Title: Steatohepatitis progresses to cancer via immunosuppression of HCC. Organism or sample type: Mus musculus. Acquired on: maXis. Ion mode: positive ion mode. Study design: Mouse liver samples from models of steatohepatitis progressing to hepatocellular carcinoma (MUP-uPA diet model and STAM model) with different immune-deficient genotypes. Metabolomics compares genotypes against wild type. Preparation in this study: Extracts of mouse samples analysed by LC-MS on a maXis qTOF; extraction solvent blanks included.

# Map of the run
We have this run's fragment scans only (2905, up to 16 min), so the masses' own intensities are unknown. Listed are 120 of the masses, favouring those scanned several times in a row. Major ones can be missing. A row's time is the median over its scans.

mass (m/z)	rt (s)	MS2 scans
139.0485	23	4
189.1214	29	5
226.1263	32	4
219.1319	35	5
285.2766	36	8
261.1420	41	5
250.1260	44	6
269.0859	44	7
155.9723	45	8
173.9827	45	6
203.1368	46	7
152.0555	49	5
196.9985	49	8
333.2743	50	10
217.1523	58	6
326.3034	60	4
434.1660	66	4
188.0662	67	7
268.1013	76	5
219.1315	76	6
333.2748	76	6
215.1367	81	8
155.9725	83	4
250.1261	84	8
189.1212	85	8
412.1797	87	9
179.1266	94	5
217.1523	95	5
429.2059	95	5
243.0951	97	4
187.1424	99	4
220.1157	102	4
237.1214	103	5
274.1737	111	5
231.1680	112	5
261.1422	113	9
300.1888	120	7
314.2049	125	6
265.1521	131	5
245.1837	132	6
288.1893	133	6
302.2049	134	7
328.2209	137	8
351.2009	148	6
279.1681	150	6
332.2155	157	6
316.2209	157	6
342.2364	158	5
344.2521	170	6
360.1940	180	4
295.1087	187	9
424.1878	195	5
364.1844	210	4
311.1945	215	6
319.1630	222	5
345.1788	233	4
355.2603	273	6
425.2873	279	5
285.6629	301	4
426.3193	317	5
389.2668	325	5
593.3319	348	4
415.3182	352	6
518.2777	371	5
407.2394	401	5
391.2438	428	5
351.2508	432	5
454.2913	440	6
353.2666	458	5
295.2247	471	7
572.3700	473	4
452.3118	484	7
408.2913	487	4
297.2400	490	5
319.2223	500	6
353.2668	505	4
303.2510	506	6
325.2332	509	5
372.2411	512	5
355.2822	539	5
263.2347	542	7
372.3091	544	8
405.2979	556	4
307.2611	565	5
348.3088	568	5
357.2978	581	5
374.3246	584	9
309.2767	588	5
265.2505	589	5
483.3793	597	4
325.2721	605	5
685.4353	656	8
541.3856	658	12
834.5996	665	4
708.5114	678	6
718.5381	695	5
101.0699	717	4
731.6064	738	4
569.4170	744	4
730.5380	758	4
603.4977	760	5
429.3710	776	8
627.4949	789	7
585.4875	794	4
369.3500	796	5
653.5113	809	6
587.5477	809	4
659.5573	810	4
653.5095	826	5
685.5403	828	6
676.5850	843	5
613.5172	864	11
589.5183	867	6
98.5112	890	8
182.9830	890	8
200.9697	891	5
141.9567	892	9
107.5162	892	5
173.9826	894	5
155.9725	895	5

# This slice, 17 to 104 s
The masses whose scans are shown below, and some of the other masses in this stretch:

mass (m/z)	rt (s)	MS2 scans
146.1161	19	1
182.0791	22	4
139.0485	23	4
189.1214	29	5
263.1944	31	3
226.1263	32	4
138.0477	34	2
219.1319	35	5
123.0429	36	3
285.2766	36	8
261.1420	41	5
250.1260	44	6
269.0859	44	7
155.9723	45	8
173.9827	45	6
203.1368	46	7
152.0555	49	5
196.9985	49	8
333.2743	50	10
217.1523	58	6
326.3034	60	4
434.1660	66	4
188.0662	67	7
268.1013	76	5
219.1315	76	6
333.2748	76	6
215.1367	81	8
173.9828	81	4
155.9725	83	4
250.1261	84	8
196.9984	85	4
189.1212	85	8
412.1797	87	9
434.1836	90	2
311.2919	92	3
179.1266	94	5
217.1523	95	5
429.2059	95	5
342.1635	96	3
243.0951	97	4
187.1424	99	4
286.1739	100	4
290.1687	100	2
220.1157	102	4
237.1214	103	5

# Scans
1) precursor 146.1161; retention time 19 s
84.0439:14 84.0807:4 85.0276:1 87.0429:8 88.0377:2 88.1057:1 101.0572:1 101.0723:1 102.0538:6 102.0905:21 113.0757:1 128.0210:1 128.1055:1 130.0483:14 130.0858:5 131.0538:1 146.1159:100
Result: The ion is C7H16NO2+.
Assigned peaks:
  146.1159 C7H16NO2+ (precursor)
  130.0858 C6H12NO2+ (loss of CH4)
  102.0905 C5H12NO+ (loss of C2H4O)
  102.0538 C4H8NO2+ (loss of C3H8)
  88.0377 C3H6NO2+ (loss of C4H10)
  87.0429 C4H7O2+ (loss of C3H9N)
  84.0807 C5H10N+ (loss of C2H6O2)
  84.0439 C4H6NO+

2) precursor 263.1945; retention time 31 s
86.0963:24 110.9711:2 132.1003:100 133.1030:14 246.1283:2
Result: The ion is C12H27N2O4+. Likely class: Carboxylic acids and derivatives.
Assigned peaks:
  132.1003 C6H14NO2+ (loss of C6H13NO2)
  86.0963 C5H12N+ (loss of C7H15NO4)

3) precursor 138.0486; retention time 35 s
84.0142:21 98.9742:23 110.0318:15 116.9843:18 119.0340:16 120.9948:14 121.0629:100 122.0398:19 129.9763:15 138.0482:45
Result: Tentative composition C5H5N4O+. What was isolated is the M+1 isotope of that ion.

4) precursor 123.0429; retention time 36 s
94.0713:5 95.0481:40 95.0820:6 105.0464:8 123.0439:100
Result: Ion C7H7O2+, likely [M+H]+ of C7H6O2; structure open.
Assigned peaks:
  123.0439 C7H7O2+ (precursor)
  95.0481 C6H7O+ (loss of CO)
Candidates for C7H6O2 [M+H]+, with the chance of each:
  3-Hydroxybenzaldehyde, O=Cc1cccc(O)c1 (0.16)
  4-hydroxybenzaldehyde, O=Cc1ccc(O)cc1 (0.12)
  2-Hydroxybenzaldehyde, O=Cc1ccccc1O (0.07)
  not listed (0.65)

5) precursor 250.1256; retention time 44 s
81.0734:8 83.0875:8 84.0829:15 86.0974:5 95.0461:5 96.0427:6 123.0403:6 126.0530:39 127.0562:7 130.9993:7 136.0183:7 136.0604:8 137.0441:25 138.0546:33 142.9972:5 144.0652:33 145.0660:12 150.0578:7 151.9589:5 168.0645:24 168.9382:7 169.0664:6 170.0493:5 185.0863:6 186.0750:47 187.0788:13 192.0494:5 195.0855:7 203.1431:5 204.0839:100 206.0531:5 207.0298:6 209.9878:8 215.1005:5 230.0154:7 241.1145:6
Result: [M+H]+ of C10H19NO6; best candidate, uncertain: CCOC1OC(CO)C(O)C(O)C1NC(C)=O. Likely class: Organooxygen compounds.
Assigned peaks:
  204.0839 C8H14NO5+ (loss of C2H6O)
  195.0855 C7H15O6+ (loss of C3H5N)
  192.0494 C6H10NO6+ (loss of C4H10)
  186.0750 C8H12NO4+
  168.0645 C8H10NO3+
  144.0652 C6H10NO3+ (loss of C4H10O3)
  138.0546 C7H8NO2+
  137.0441 C4H9O5+ (loss of C6H11NO)
  136.0604 C4H10NO4+ (loss of C6H10O2)
  126.0530 C6H8NO2+
  96.0427 C5H6NO+
Candidates for C10H19NO6 [M+H]+, with the chance of each:
  CCOC1OC(CO)C(O)C(O)C1NC(C)=O (0.56)
  not listed (0.44)

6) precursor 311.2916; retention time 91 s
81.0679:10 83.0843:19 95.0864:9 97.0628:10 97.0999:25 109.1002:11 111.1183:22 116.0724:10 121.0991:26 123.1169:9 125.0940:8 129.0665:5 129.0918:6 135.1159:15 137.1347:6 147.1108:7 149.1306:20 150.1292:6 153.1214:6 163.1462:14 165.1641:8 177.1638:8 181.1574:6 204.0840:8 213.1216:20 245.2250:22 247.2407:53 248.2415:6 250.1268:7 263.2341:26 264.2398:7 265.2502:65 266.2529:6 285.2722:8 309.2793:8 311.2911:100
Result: The ion is C20H39O2+. Likely class: Fatty Acyls.
Assigned peaks:
  311.2911 C20H39O2+ (precursor)
  265.2502 C18H33O+ (loss of C2H6O)
  263.2341 C18H31O+
  247.2407 C18H31+
  245.2250 C18H29+
  181.1574 C12H21O+ (loss of C8H18O)
  163.1462 C12H19+
  149.1306 C11H17+
  135.1159 C10H15+
  125.0940 C8H13O+ (loss of C12H26O)
  123.1169 C9H15+ (loss of C11H24O2)
  121.0991 C9H13+
  109.1002 C8H13+
  97.0999 C7H13+
  97.0628 C6H9O+
  83.0843 C6H11+
  81.0679 C6H9+

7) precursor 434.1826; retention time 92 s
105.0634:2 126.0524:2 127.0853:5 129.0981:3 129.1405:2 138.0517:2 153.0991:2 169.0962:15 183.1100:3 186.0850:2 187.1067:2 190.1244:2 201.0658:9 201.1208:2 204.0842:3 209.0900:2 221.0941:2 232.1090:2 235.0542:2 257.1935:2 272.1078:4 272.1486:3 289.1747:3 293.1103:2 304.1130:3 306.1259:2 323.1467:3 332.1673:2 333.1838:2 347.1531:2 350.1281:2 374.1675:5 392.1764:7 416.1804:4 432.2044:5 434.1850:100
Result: Tentative composition C17H32N5O4S2+. A better scan would help confirm this.
Assigned peaks:
  434.1850 C17H32N5O4S2+ (precursor)
  392.1764 C15H30N5O3S2+ (loss of C2H2O)
  374.1675 C15H28N5O2S2+ (loss of C2H4O2)
  350.1281 C12H24N5O3S2+ (loss of C5H8O)
  333.1838 C15H29N2O4S+ (loss of C2H3N3S)
  304.1130 C12H22N3O2S2+ (loss of C5H10N2O2)
  293.1103 C15H21N2S2+
  289.1747 C14H29N2S2+ (loss of C3H3N3O4)
  257.1935 C12H25N4O2+ (loss of C5H7NO2S2)
  209.0900 C10H13N2O3+
  201.1208 C9H17N2O3+
  190.1244 C9H20NOS+
  187.1067 C8H15N2O3+
  186.0850 C7H12N3O3+
  183.1100 C9H15N2O2+
  169.0962 C8H13N2O2+
  127.0853 C6H11N2O+

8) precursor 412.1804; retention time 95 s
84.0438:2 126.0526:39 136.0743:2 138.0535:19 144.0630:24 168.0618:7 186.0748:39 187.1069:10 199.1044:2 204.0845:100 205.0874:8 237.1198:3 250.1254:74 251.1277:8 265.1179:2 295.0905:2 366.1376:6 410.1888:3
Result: Ion C16H30NO11+, likely [M+H]+ of C16H29NO11; structure open. Likely class: Organooxygen compounds.
Assigned peaks:
  366.1376 C14H24NO10+ (loss of C2H6O)
  250.1254 C10H20NO6+ (loss of C6H10O5)
  204.0845 C8H14NO5+
  186.0748 C8H12NO4+
  144.0630 C6H10NO3+
  138.0535 C7H8NO2+
  126.0526 C6H8NO2+
Candidates for C16H29NO11 [M+H]+, with the chance of each:
  CCOC1OC(CO)C(O)C(OC2OC(CO)C(O)C(O)C2O)C1NC(C)=O (in silico) (0.16)
  CCOC1OC(CO)C(O)C(OC2OC(CO)C(O)C(O)C2NC(C)=O)C1O (0.03)
  not listed (0.81)

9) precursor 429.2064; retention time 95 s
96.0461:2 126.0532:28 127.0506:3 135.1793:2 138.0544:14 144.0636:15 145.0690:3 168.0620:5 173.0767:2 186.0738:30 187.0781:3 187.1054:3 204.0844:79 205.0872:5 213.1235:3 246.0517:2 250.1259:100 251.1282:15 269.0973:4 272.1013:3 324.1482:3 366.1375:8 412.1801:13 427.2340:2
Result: Ion C16H33N2O11+, likely [M+NH4]+ of C16H29NO11; structure open. Likely class: Organooxygen compounds.
Assigned peaks:
  412.1801 C16H30NO11+ (loss of NH3)
  366.1375 C14H24NO10+
  250.1259 C10H20NO6+ (loss of C6H13NO5)
  204.0844 C8H14NO5+
  186.0738 C8H12NO4+
  144.0636 C6H10NO3+
  138.0544 C7H8NO2+
  126.0532 C6H8NO2+
Candidates for C16H29NO11 [M+NH4]+, with the chance of each:
  CCOC1OC(CO)C(O)C(OC2OC(CO)C(O)C(O)C2O)C1NC(C)=O (in silico) (0.19)
  not listed (0.81)

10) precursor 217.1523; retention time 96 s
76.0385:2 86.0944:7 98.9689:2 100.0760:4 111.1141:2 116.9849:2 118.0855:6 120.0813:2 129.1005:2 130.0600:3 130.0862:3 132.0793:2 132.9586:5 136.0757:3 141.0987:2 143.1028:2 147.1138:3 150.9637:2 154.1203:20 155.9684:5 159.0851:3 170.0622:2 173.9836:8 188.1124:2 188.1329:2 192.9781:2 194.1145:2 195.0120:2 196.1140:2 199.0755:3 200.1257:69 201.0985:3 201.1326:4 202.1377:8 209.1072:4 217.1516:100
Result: Ion C10H21N2O3+, likely [M+H]+ of C10H20N2O3; structure open.
Assigned peaks:
  217.1516 C10H21N2O3+ (precursor)
  200.1257 C10H18NO3+ (loss of NH3)
  154.1203 C9H16NO+ (loss of CH5NO2)
  136.0757 C8H10NO+
  130.0862 C6H12NO2+ (loss of C4H9NO)
  118.0855 C5H12NO2+ (loss of C5H9NO)
  100.0760 C5H10NO+ (loss of C5H11NO2)
  86.0944 C5H12N+ (loss of C5H9NO3)
Candidates for C10H20N2O3 [M+H]+, with the chance of each:
  2-(5-aminopentanoylamino)-3-methylbutanoic acid, CC(C)C(NC(=O)CCCCN)C(=O)O (0.18)
  not listed (0.82)

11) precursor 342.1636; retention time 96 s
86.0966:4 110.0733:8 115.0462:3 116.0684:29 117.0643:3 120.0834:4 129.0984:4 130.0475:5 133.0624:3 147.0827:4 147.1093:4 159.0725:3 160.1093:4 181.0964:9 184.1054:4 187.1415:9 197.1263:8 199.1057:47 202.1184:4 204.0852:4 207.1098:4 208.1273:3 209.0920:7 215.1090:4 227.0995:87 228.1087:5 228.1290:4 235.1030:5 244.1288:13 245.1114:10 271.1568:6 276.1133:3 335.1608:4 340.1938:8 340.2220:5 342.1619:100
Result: Ion C15H24N3O6+, likely [M+H]+ of C15H23N3O6; structure open.
Assigned peaks:
  342.1619 C15H24N3O6+ (precursor)
  245.1114 C10H17N2O5+ (loss of C5H7NO)
  227.0995 C10H15N2O4+ (loss of C5H9NO2)
  207.1098 C11H15N2O2+ (loss of C4H9NO4)
  204.0852 C8H14NO5+ (loss of C7H10N2O)
  199.1057 C9H15N2O3+ (loss of C6H9NO3)
  197.1263 C10H17N2O2+ (loss of C5H7NO4)
  187.1415 C9H19N2O2+ (loss of C6H5NO4)
  184.1054 C8H14N3O2+ (loss of C7H10O4)
  181.0964 C9H13N2O2+ (loss of C6H11NO4)
  160.1093 C11H14N+ (loss of C4H10N2O6)
  130.0475 C5H8NO3+
  116.0684 C5H10NO2+
  86.0966 C5H12N+
Candidates for C15H23N3O6 [M+H]+, with the chance of each:
  Pro-Glu-Pro, O=C(O)CCC(NC(=O)C1CCCN1)C(=O)N1CCCC1C(=O)O (0.24)
  not listed (0.76)

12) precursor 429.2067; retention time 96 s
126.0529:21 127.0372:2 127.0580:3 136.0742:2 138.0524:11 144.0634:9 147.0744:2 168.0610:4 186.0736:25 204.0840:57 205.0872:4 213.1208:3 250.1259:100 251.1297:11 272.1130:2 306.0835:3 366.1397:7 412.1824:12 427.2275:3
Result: Ion C16H33N2O11+, likely [M+NH4]+ of C16H29NO11; structure open. Likely class: Organooxygen compounds.
Assigned peaks:
  250.1259 C10H20NO6+ (loss of C6H13NO5)
  204.0840 C8H14NO5+
  186.0736 C8H12NO4+
  144.0634 C6H10NO3+
  138.0524 C7H8NO2+
  126.0529 C6H8NO2+
Candidates for C16H29NO11 [M+NH4]+, with the chance of each:
  CCOC1OC(CO)C(O)C(OC2OC(CO)C(O)C(O)C2O)C1NC(C)=O (in silico) (0.19)
  not listed (0.81)

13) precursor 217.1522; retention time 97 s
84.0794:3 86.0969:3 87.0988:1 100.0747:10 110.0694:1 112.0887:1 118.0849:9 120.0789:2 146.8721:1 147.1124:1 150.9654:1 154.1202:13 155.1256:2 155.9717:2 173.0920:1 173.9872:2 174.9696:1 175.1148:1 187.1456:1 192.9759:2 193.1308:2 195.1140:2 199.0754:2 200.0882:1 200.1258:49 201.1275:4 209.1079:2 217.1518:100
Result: Ion C10H21N2O3+, likely [M+H]+ of C10H20N2O3; structure open. Likely class: Carboxylic acids and derivatives.
Assigned peaks:
  217.1518 C10H21N2O3+ (precursor)
  200.1258 C10H18NO3+ (loss of NH3)
  154.1202 C9H16NO+ (loss of CH5NO2)
  120.0789 C8H10N+
  118.0849 C5H12NO2+ (loss of C5H9NO)
  100.0747 C5H10NO+ (loss of C5H11NO2)
  86.0969 C5H12N+ (loss of C5H9NO3)
  84.0794 C5H10N+ (loss of C5H11NO3)
Candidates for C10H20N2O3 [M+H]+, with the chance of each:
  2-(5-aminopentanoylamino)-3-methylbutanoic acid, CC(C)C(NC(=O)CCCCN)C(=O)O (0.34)
  not listed (0.66)

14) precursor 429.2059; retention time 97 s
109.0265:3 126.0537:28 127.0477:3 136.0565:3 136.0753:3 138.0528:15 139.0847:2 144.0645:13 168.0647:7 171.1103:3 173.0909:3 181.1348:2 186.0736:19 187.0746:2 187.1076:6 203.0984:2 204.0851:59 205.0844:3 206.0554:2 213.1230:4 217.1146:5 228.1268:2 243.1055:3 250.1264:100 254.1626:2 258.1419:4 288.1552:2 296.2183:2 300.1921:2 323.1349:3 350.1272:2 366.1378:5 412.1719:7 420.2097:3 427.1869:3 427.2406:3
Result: Ion C16H33N2O11+, likely [M+NH4]+ of C16H29NO11; structure open. Likely class: Organooxygen compounds.
Assigned peaks:
  366.1378 C14H24NO10+
  250.1264 C10H20NO6+ (loss of C6H13NO5)
  217.1146 C9H17N2O4+
  204.0851 C8H14NO5+
  187.1076 C8H15N2O3+
  186.0736 C8H12NO4+
  168.0647 C8H10NO3+
  144.0645 C6H10NO3+
  138.0528 C7H8NO2+
  126.0537 C6H8NO2+
Candidates for C16H29NO11 [M+NH4]+, with the chance of each:
  CCOC1OC(CO)C(O)C(OC2OC(CO)C(O)C(O)C2O)C1NC(C)=O (in silico) (0.19)
  not listed (0.81)

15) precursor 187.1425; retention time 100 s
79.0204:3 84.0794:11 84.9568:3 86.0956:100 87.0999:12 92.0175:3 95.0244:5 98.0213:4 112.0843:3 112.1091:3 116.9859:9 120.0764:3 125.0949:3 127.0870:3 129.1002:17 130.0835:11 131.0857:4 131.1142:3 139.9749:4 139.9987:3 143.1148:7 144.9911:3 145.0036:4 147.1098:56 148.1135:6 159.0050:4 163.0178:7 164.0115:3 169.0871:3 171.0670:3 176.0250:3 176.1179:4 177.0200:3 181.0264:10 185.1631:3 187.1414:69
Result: The ion is C9H19N2O2+.
Assigned peaks:
  187.1414 C9H19N2O2+ (precursor)
  147.1098 C6H15N2O2+ (loss of C3H4)
  130.0835 C6H12NO2+ (loss of C3H7N)
  129.1002 C6H13N2O+ (loss of C3H6O)
  86.0956 C5H12N+ (loss of C4H7NO2)
  84.0794 C5H10N+ (loss of C4H9NO2)

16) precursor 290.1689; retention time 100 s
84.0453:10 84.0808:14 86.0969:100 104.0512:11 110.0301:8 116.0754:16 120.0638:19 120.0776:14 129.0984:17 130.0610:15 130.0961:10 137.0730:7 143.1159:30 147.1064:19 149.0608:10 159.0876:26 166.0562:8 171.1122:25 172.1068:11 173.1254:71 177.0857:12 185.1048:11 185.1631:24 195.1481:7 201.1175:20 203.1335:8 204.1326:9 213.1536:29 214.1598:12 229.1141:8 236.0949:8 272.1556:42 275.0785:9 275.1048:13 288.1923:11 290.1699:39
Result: Ion C12H24N3O5+, likely [M+H]+ of C12H23N3O5; structure open.
Assigned peaks:
  290.1699 C12H24N3O5+ (precursor)
  272.1556 C12H22N3O4+ (loss of H2O)
  229.1141 C10H17N2O4+ (loss of C2H7NO)
  204.1326 C8H18N3O3+ (loss of C4H6O2)
  195.1481 C11H19N2O+ (loss of CH5NO4)
  185.1631 C10H21N2O+ (loss of C2H3NO4)
  177.0857 C6H13N2O4+ (loss of C6H11NO)
  173.1254 C8H17N2O2+ (loss of C4H7NO3)
  172.1068 C7H14N3O2+ (loss of C5H10O3)
  171.1122 C8H15N2O2+ (loss of C4H9NO3)
  143.1159 C7H15N2O+ (loss of C5H9NO4)
  130.0961 C5H12N3O+ (loss of C7H12O4)
  120.0638 C4H10NO3+ (loss of C8H14N2O2)
  86.0969 C5H12N+
  84.0808 C5H10N+

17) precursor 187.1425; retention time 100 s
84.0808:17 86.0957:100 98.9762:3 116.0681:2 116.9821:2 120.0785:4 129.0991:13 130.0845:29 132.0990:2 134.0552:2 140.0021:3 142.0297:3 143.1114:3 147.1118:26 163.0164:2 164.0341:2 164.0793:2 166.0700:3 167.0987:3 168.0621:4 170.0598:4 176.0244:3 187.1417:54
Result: The ion is C9H19N2O2+.
Assigned peaks:
  187.1417 C9H19N2O2+ (precursor)
  147.1118 C6H15N2O2+ (loss of C3H4)
  130.0845 C6H12NO2+ (loss of C3H7N)
  86.0957 C5H12N+ (loss of C4H7NO2)
  84.0808 C5H10N+ (loss of C4H9NO2)

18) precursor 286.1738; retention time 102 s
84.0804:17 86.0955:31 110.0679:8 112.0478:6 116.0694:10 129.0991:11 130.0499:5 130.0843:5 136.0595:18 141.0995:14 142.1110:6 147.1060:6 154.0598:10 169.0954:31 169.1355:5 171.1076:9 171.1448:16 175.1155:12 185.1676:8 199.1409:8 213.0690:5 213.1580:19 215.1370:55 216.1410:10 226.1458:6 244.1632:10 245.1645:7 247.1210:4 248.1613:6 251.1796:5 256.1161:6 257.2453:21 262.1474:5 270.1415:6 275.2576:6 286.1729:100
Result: Ion C13H24N3O4+, likely [M+H]+ of C13H23N3O4; structure open.
Assigned peaks:
  286.1729 C13H24N3O4+ (precursor)
  270.1415 C12H20N3O4+ (loss of CH4)
  244.1632 C11H22N3O3+ (loss of C2H2O)
  215.1370 C10H19N2O3+ (loss of C3H5NO)
  213.1580 C11H21N2O2+ (loss of C2H3NO2)
  199.1409 C10H19N2O2+ (loss of C3H5NO2)
  169.0954 C8H13N2O2+ (loss of C5H11NO2)
  154.0598 C6H8N3O2+ (loss of C7H16O2)
  141.0995 C7H13N2O+ (loss of C6H11NO3)
  136.0595 C4H10NO4+ (loss of C9H14N2)
  130.0843 C6H12NO2+ (loss of C7H12N2O2)
  130.0499 C5H8NO3+ (loss of C8H16N2O)
  116.0694 C5H10NO2+ (loss of C8H14N2O2)
  86.0955 C5H12N+
  84.0804 C5H10N+

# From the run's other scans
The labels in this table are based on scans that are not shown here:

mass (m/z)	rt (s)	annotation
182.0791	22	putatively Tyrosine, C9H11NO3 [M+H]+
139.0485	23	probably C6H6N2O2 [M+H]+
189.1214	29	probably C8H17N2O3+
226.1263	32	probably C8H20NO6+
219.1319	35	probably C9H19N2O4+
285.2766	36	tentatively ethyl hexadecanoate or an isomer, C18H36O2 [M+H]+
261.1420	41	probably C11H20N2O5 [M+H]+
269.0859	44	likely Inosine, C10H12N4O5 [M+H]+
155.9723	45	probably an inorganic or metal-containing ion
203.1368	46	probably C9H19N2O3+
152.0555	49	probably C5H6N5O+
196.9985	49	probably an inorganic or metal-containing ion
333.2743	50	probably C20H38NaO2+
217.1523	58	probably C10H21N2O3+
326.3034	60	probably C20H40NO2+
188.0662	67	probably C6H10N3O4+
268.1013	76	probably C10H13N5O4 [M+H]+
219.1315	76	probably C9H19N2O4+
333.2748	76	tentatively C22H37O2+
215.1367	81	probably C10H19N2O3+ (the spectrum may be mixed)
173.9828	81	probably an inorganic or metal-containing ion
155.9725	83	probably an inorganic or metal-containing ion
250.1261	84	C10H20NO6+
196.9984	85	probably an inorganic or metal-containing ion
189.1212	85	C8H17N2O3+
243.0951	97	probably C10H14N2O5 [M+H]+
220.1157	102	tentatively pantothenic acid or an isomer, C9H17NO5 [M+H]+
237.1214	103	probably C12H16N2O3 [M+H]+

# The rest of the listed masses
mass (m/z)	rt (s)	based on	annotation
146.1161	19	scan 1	C7H16NO2+
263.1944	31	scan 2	C12H27N2O4+
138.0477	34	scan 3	perhaps an isotope peak of C5H5N4O+
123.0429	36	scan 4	probably C7H6O2 [M+H]+
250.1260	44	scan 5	tentatively CCOC1OC(CO)C(O)C(O)C1NC(C)=O, C10H19NO6 [M+H]+
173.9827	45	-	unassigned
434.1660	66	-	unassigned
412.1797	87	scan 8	probably C16H29NO11 [M+H]+
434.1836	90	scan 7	tentatively C17H32N5O4S2+
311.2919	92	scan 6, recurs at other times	C20H39O2+ (perhaps background, or a peak's tail)
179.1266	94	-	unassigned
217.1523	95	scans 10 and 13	probably C10H20N2O3 [M+H]+
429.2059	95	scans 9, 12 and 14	probably C16H29NO11 [M+NH4]+
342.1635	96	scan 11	probably C15H23N3O6 [M+H]+
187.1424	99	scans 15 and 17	C9H19N2O2+
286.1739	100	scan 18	probably C13H23N3O4 [M+H]+
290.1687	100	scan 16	probably C12H23N3O5 [M+H]+